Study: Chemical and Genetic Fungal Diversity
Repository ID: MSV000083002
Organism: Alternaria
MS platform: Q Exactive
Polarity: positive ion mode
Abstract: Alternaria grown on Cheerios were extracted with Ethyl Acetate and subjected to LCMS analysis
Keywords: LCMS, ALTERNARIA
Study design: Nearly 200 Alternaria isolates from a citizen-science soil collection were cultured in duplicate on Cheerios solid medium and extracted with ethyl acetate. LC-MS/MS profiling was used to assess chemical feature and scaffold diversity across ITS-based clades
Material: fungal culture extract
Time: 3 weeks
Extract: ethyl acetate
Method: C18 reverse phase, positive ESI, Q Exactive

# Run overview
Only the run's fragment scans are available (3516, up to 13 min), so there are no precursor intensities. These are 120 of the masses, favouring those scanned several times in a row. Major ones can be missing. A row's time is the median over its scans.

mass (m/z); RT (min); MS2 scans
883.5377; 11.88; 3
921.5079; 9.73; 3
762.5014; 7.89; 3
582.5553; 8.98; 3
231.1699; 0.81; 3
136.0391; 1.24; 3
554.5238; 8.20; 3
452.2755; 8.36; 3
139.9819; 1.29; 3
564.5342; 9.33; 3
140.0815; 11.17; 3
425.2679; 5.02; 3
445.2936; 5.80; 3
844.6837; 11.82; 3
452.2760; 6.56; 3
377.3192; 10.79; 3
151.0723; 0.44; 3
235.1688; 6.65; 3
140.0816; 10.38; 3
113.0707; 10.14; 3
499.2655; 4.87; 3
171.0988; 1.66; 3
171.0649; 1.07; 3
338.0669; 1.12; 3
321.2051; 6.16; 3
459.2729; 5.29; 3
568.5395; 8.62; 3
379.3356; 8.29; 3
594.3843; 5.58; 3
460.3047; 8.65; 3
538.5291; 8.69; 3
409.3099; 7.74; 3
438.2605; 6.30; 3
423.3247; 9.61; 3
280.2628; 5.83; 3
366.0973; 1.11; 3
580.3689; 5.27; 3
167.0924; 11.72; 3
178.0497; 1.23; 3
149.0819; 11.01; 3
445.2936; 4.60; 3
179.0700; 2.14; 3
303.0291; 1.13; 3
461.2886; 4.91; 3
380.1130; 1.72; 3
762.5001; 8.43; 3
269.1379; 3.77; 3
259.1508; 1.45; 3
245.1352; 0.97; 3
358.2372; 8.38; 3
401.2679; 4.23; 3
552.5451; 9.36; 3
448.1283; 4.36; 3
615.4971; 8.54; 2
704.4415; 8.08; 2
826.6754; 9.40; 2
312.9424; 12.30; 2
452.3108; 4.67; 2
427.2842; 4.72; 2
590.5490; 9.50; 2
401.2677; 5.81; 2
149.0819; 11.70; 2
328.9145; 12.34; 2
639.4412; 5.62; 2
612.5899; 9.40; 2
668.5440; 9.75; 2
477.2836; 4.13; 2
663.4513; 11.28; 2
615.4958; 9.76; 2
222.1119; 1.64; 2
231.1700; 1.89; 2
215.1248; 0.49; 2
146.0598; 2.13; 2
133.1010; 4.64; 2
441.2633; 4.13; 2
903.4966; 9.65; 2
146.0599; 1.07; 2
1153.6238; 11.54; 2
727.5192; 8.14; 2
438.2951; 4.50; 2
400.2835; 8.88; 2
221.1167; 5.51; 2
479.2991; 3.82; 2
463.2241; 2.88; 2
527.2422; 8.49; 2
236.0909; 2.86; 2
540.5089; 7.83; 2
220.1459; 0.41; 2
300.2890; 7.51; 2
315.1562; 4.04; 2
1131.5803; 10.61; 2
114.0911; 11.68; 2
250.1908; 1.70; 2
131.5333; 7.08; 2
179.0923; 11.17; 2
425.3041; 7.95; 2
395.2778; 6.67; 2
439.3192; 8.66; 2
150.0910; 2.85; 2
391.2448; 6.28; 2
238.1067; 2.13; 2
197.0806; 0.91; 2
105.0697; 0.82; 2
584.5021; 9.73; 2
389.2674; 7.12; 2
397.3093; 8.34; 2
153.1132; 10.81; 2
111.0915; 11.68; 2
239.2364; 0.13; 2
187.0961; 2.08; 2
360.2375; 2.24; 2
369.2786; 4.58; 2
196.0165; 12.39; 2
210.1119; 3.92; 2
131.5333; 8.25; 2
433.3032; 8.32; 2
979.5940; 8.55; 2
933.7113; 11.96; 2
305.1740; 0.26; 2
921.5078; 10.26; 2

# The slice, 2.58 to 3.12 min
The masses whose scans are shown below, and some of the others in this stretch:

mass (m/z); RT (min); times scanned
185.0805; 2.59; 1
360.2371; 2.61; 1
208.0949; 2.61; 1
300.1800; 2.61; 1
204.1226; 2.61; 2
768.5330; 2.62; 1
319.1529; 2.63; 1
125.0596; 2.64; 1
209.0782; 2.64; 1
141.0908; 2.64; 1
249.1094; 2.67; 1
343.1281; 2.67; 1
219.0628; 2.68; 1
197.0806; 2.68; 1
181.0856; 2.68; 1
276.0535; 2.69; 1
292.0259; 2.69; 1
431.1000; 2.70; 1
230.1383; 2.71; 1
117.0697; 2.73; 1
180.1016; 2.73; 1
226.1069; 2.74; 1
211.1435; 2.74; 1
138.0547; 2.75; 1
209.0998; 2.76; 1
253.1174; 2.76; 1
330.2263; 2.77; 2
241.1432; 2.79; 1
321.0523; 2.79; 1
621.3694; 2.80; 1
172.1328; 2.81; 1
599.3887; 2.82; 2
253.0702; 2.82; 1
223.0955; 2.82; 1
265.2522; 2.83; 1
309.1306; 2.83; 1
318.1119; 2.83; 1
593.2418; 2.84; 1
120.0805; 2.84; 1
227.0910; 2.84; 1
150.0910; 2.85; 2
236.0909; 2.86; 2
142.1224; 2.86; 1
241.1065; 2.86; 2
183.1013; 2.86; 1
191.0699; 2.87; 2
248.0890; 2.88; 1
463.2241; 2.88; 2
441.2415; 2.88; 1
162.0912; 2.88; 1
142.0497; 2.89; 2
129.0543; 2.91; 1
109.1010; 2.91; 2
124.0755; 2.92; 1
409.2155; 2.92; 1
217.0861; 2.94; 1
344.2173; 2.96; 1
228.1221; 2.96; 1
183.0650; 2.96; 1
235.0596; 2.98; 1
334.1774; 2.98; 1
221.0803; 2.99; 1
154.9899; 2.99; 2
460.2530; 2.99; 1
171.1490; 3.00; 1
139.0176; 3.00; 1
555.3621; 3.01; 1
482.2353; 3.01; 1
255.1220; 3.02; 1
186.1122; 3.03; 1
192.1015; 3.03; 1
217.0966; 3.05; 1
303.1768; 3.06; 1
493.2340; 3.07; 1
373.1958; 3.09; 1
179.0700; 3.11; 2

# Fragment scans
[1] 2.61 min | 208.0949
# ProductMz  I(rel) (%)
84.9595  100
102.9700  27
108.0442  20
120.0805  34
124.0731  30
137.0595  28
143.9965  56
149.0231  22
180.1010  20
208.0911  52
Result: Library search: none. No formula scored well. Losses from the precursor: CO to 180.1010. Low-mass fragments fit 120.0805 C8H10N+, 108.0442 C6H6NO+. Commonly read as 120.0805 (phenylalanine immonium), though other structures fit.

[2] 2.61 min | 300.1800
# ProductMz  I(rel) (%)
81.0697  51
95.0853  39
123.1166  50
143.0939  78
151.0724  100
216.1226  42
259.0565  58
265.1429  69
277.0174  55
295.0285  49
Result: Best ion formula, uncertain: C15H26NO5+.
Peaks:
  81.0697 C6H9+
  95.0853 C7H11+
  123.1166 C9H15+
  216.1226 C10H18NO4+ loss of C5H8O
  265.1429 C15H21O4+ loss of H2O + NH3

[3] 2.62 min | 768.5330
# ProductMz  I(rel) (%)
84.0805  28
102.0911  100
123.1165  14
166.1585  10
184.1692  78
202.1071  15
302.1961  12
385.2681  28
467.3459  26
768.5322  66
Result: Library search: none. No formula scored well. Low-mass fragments fit 166.1585 C11H20N+, 123.1165 C9H15+, 102.0911 C5H12NO+, 84.0805 C5H10N+. Commonly read as 84.0805 (lysine or pipecolate immonium), though other structures fit.

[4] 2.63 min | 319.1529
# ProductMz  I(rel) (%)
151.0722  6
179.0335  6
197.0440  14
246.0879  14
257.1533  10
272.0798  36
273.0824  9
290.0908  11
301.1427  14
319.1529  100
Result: Ion formula C18H23O5+; adduct and structure open. A better scan would help confirm this.

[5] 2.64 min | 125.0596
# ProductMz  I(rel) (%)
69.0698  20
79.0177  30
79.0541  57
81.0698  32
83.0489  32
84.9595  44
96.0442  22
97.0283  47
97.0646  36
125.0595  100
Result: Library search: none. No formula scored well. Losses from the precursor: CO to 97.0646, C2H4 to 97.0283, CO2 to 81.0698, CH2O2 to 79.0541. Low-mass fragments fit 97.0646 C6H9O+, 97.0283 C5H5O2+, 96.0442 C5H6NO+, 83.0489 C5H7O+, 81.0698 C6H9+, 79.0541 C6H7+, 79.0177 C5H3O+, 69.0698 C5H9+.

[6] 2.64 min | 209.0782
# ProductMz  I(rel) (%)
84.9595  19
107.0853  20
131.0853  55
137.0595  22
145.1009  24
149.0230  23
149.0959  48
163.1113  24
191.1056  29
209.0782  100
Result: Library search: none. No formula scored well. Low-mass fragments fit 137.0595 C8H9O2+, 107.0853 C8H11+.

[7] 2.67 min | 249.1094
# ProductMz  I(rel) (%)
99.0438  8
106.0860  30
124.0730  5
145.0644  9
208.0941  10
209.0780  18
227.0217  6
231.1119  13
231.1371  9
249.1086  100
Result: Best ion formula, uncertain: C12H18NaO4+. This ion alone may not settle the call.

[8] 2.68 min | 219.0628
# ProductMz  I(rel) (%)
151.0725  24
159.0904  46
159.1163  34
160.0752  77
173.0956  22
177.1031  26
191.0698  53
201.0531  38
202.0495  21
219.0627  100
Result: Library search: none. No formula scored well. Losses from the precursor: H2O to 201.0531.

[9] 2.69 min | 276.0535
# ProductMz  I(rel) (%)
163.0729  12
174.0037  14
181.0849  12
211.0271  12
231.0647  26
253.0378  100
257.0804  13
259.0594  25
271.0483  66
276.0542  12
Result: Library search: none. No formula scored well.

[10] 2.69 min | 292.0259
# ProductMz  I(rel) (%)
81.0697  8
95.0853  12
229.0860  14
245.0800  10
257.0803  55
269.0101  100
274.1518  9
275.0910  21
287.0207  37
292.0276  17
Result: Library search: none. No formula scored well. Low-mass fragments fit 81.0697 C6H9+.

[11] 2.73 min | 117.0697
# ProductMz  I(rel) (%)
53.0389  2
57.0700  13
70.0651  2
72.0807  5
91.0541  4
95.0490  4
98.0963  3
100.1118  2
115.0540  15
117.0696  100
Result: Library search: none. No formula scored well. Low-mass fragments fit 115.0540 C9H7+, 91.0541 C7H7+, 53.0389 C4H5+. Commonly read as 91.0541 (benzyl or tropylium), though other structures fit.

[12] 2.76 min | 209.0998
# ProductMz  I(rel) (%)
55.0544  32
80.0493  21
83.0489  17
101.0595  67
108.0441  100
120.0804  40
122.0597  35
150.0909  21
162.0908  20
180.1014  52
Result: Ion formula C11H14NO3+; adduct and structure open. The selected precursor is its M+1 isotope peak.

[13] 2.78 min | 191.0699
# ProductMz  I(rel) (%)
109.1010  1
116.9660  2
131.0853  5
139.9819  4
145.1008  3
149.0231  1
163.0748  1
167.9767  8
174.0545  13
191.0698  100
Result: Ion formula C11H11O3+; adduct and structure open. A better scan would help confirm this.

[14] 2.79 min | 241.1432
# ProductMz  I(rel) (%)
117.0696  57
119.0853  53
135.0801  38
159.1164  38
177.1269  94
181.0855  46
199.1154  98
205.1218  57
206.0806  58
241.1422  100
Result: Likely formula C13H20O4 ([M+H]+, ion C13H21O4+).
Peaks:
  117.0696 C9H9+
  119.0853 C9H11+
  135.0801 C9H11O+
  159.1164 C12H15+
  177.1269 C12H17O+ loss of CH2O2 + H2O
  181.0855 C10H13O3+ loss of C3H8O
  205.1218 C13H17O2+ loss of 2 H2O
  241.1422 C13H21O4+ (precursor)

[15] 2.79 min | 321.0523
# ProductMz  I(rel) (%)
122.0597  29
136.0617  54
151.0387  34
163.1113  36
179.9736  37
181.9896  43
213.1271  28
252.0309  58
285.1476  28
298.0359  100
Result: Probably not a sample metabolite as such: iron adduct ion, FeC13H17N2O4+. A better scan would help confirm this.

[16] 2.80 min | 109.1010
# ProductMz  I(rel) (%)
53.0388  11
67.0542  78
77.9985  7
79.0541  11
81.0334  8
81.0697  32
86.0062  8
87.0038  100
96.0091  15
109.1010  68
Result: Ion formula C8H13+; adduct and structure open.
Peaks:
  53.0388 C4H5+ loss of C4H8
  67.0542 C5H7+ loss of C3H6
  79.0541 C6H7+ loss of C2H6
  81.0697 C6H9+ loss of C2H4
  109.1010 C8H13+ (precursor)

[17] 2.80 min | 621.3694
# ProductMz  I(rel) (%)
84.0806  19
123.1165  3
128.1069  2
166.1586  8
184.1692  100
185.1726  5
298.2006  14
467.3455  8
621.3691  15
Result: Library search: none. Formula candidates: C28H53N4O11+, score 0.17. Low-mass fragments fit 166.1586 C11H20N+, 84.0806 C5H10N+. Commonly read as 84.0806 (lysine or pipecolate immonium), though other structures fit.

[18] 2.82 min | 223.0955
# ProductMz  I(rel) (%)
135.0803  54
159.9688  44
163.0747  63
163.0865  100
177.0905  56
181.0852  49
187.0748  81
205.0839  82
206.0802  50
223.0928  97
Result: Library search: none. No formula scored well. Losses from the precursor: H2O to 205.0839, 2 H2O to 187.0748, CH2O2 to 177.0905, C2H4O2 to 163.0747. Low-mass fragments fit 135.0803 C9H11O+.

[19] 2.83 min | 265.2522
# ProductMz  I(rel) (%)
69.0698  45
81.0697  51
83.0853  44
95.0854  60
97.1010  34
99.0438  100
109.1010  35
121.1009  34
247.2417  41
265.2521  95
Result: Ion formula C18H33O+; adduct and structure open. Likely class: Fatty Acyls.
Peaks:
  69.0698 C5H9+
  81.0697 C6H9+
  83.0853 C6H11+
  95.0854 C7H11+
  97.1010 C7H13+
  109.1010 C8H13+
  247.2417 C18H31+ loss of H2O
  265.2521 C18H33O+ (precursor)

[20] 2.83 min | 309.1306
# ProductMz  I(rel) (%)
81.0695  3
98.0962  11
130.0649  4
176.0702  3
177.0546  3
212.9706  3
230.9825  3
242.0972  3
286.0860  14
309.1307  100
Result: Best ion formula, uncertain: C14H22NaO6+. This ion alone may not settle the call.

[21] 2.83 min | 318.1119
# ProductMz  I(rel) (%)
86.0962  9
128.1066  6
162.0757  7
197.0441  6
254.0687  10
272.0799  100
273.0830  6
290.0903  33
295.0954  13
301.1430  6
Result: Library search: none. No formula scored well. Low-mass fragments fit 162.0757 C6H12NO4+, 128.1066 C7H14NO+, 86.0962 C5H12N+.

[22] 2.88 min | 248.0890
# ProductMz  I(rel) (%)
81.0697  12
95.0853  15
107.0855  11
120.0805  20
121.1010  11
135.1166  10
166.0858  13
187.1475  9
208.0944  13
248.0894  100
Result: Best ion formula, uncertain: C11H15NNaO4+.
Chance of each structure for C11H15NO4 [M+Na]+:
  O=C(O)CCN1C(=O)C2CCCCC2C1=O (14%)
  none of these (86%)
Peaks:
  81.0697 C6H9+
  95.0853 C7H11+
  107.0855 C8H11+
  120.0805 C8H10N+
  135.1166 C10H15+
  166.0858 C9H12NO2+ loss of C2H3NaO2
  248.0894 C11H15NNaO4+ (precursor)

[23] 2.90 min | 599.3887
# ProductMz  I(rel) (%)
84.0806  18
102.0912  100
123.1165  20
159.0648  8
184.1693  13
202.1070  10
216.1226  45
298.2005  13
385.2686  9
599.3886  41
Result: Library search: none. Formula candidates: C31H55N2O9+, score 0.61. If C31H55N2O9+: fragment formulas: 385.2686 C20H37N2O5+, 298.2005 C16H28NO4+, 216.1226 C10H18NO4+, 202.1070 C9H16NO4+, 184.1693 C11H22NO+, 159.0648 C7H11O4+, 123.1165 C9H15+, 102.0912 C5H12NO+, 84.0806 C5H10N+.

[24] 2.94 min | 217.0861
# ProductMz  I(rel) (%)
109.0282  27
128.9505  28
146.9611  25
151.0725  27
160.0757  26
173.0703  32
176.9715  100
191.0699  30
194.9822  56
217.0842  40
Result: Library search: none. No formula scored well. Low-mass fragments fit 109.0282 C6H5O2+.

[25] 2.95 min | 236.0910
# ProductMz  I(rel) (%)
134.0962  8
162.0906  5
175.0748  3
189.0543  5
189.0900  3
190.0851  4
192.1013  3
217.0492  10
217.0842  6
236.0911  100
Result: Ion formula C12H14NO4+; adduct and structure open. A better scan would help confirm this.
Peaks:
  134.0962 C9H12N+
  162.0906 C10H12NO+ loss of C2H2O3
  175.0748 C11H11O2+ loss of CH3NO2
  189.0543 C11H9O3+ loss of CH5NO
  190.0851 C11H12NO2+ loss of CH2O2
  192.1013 C11H14NO2+ loss of CO2
  236.0911 C12H14NO4+ (precursor)

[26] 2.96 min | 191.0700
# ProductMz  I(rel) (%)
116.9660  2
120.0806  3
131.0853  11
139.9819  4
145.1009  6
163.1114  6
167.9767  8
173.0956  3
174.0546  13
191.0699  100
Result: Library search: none. No formula scored well. Low-mass fragments fit 131.0853 C10H11+.

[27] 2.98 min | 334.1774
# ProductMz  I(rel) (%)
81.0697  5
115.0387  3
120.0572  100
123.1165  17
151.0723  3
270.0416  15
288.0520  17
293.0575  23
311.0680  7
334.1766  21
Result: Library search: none. Formula candidates: C15H29NO5P+, score 0.14. Low-mass fragments fit 123.1165 C9H15+.

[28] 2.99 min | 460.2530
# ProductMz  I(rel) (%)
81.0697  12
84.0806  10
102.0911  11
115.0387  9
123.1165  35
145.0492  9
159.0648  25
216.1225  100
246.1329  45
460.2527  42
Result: Best ion formula, uncertain: C22H38NO9+.
Peaks:
  81.0697 C6H9+
  84.0806 C5H10N+
  102.0911 C5H12NO+
  115.0387 C5H7O3+
  123.1165 C9H15+
  145.0492 C6H9O4+
  159.0648 C7H11O4+
  216.1225 C10H18NO4+
  246.1329 C11H20NO5+
  460.2527 C22H38NO9+ (precursor)

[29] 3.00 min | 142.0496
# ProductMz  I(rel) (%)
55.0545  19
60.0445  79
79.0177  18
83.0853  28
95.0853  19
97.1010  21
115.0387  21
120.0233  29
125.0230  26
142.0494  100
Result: Best ion formula, uncertain: C6H8NO3+.
Peaks:
  55.0545 C4H7+ loss of C2HNO3
  60.0445 C2H6NO+ loss of C4H2O2
  79.0177 C5H3O+ loss of CH5NO2
  115.0387 C5H7O3+ loss of HCN
  125.0230 C6H5O3+ loss of NH3
  142.0494 C6H8NO3+ (precursor)

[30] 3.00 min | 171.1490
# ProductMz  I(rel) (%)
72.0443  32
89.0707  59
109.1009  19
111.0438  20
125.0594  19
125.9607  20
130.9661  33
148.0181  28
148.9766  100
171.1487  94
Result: Best ion formula, uncertain: C9H19N2O+. A better scan would help confirm this.

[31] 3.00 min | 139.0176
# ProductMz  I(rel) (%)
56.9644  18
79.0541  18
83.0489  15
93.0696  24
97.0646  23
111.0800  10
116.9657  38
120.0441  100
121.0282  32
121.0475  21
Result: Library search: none. No formula scored well.

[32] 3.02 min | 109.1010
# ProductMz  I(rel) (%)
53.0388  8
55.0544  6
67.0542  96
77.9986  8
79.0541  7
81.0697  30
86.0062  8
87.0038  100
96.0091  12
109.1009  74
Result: Ion formula C8H13+; adduct and structure open.
Peaks:
  53.0388 C4H5+ loss of C4H8
  55.0544 C4H7+ loss of C4H6
  67.0542 C5H7+ loss of C3H6
  79.0541 C6H7+ loss of C2H6
  81.0697 C6H9+ loss of C2H4
  109.1009 C8H13+ (precursor)

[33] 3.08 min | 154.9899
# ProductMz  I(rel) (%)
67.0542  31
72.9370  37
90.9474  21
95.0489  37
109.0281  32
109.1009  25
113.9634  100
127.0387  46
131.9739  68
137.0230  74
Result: Probably not a sample metabolite as such: iron adduct ion, FeC4H7N2O+.

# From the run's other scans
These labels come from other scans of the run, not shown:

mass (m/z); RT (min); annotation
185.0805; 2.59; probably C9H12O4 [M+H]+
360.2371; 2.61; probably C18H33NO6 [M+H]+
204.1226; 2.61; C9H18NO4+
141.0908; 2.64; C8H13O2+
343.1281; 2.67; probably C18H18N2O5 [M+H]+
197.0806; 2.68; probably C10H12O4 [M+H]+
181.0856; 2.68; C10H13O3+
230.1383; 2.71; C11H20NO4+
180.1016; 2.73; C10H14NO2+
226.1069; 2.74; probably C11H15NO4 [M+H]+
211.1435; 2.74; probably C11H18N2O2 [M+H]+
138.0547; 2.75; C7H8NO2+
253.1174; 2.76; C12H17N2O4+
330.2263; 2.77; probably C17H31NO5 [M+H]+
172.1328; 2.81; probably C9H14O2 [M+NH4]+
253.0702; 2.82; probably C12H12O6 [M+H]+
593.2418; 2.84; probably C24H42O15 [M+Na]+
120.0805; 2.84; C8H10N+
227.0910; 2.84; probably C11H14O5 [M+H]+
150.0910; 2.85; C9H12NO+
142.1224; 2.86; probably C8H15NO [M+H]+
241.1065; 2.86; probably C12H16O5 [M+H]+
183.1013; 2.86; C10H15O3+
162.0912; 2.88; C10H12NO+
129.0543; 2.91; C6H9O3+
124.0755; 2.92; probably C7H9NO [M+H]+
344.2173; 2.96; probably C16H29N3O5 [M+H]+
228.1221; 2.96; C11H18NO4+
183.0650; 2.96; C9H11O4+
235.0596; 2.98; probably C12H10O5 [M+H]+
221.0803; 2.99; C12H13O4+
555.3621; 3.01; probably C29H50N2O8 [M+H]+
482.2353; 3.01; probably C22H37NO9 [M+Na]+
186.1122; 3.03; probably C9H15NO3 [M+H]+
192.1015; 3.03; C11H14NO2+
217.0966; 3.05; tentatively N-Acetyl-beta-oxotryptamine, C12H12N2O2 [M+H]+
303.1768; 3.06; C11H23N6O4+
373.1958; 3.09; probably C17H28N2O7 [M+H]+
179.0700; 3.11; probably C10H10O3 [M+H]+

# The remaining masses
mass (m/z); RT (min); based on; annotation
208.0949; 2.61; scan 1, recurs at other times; not assigned (perhaps background, or a peak's tail)
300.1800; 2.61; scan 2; tentatively C15H26NO5+
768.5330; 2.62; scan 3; not assigned
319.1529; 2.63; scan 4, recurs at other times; probably C18H23O5+ (perhaps background, or a peak's tail)
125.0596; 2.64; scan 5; not assigned
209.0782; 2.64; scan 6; not assigned
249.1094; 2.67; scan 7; tentatively C12H18NaO4+
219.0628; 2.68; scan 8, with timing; probably [M+Na]+ of the molecule that gives 197.0806 (C10H12O4)
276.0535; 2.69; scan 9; not assigned
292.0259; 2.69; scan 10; not assigned
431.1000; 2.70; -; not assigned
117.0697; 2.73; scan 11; not assigned
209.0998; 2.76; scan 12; perhaps an isotope peak of C11H14NO3+
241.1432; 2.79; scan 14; probably C13H20O4 [M+H]+
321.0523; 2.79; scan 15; probably an iron adduct ion
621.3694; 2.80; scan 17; not assigned
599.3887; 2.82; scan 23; not assigned
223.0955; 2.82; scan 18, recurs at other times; not assigned (perhaps background, or a peak's tail)
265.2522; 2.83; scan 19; C18H33O+
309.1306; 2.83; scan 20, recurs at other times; tentatively C14H22NaO6+ (perhaps background, or a peak's tail)
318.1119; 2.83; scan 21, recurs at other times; not assigned (perhaps background, or a peak's tail)
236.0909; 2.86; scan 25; probably C12H14NO4+
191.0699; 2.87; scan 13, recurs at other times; probably C11H11O3+ (perhaps background, or a peak's tail)
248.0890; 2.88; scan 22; tentatively C11H15NNaO4+
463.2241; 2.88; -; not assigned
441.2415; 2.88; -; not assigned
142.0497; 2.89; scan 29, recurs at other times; tentatively C6H8NO3+ (perhaps background, or a peak's tail)
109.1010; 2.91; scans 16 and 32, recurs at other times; C8H13+ (perhaps background, or a peak's tail)
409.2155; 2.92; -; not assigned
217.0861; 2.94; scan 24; not assigned
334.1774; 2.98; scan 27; not assigned
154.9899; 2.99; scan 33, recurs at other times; probably an iron adduct ion (perhaps background, or a peak's tail)
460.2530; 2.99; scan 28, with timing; probably [M+H]+ of the molecule that gives 482.2353 (C22H37NO9)
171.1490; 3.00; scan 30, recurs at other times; tentatively C9H19N2O+ (perhaps background, or a peak's tail)
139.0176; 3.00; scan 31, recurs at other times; not assigned (perhaps background, or a peak's tail)
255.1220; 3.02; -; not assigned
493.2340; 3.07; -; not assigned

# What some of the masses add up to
- At 2.68 min, 2 masses probably come from one molecule, C10H12O4: 197.0806 [M+H]+ and 219.0628 [M+Na]+.
- At 3.01 min, 2 masses probably come from one molecule, C22H37NO9: 482.2353 [M+Na]+ and 460.2530 [M+H]+.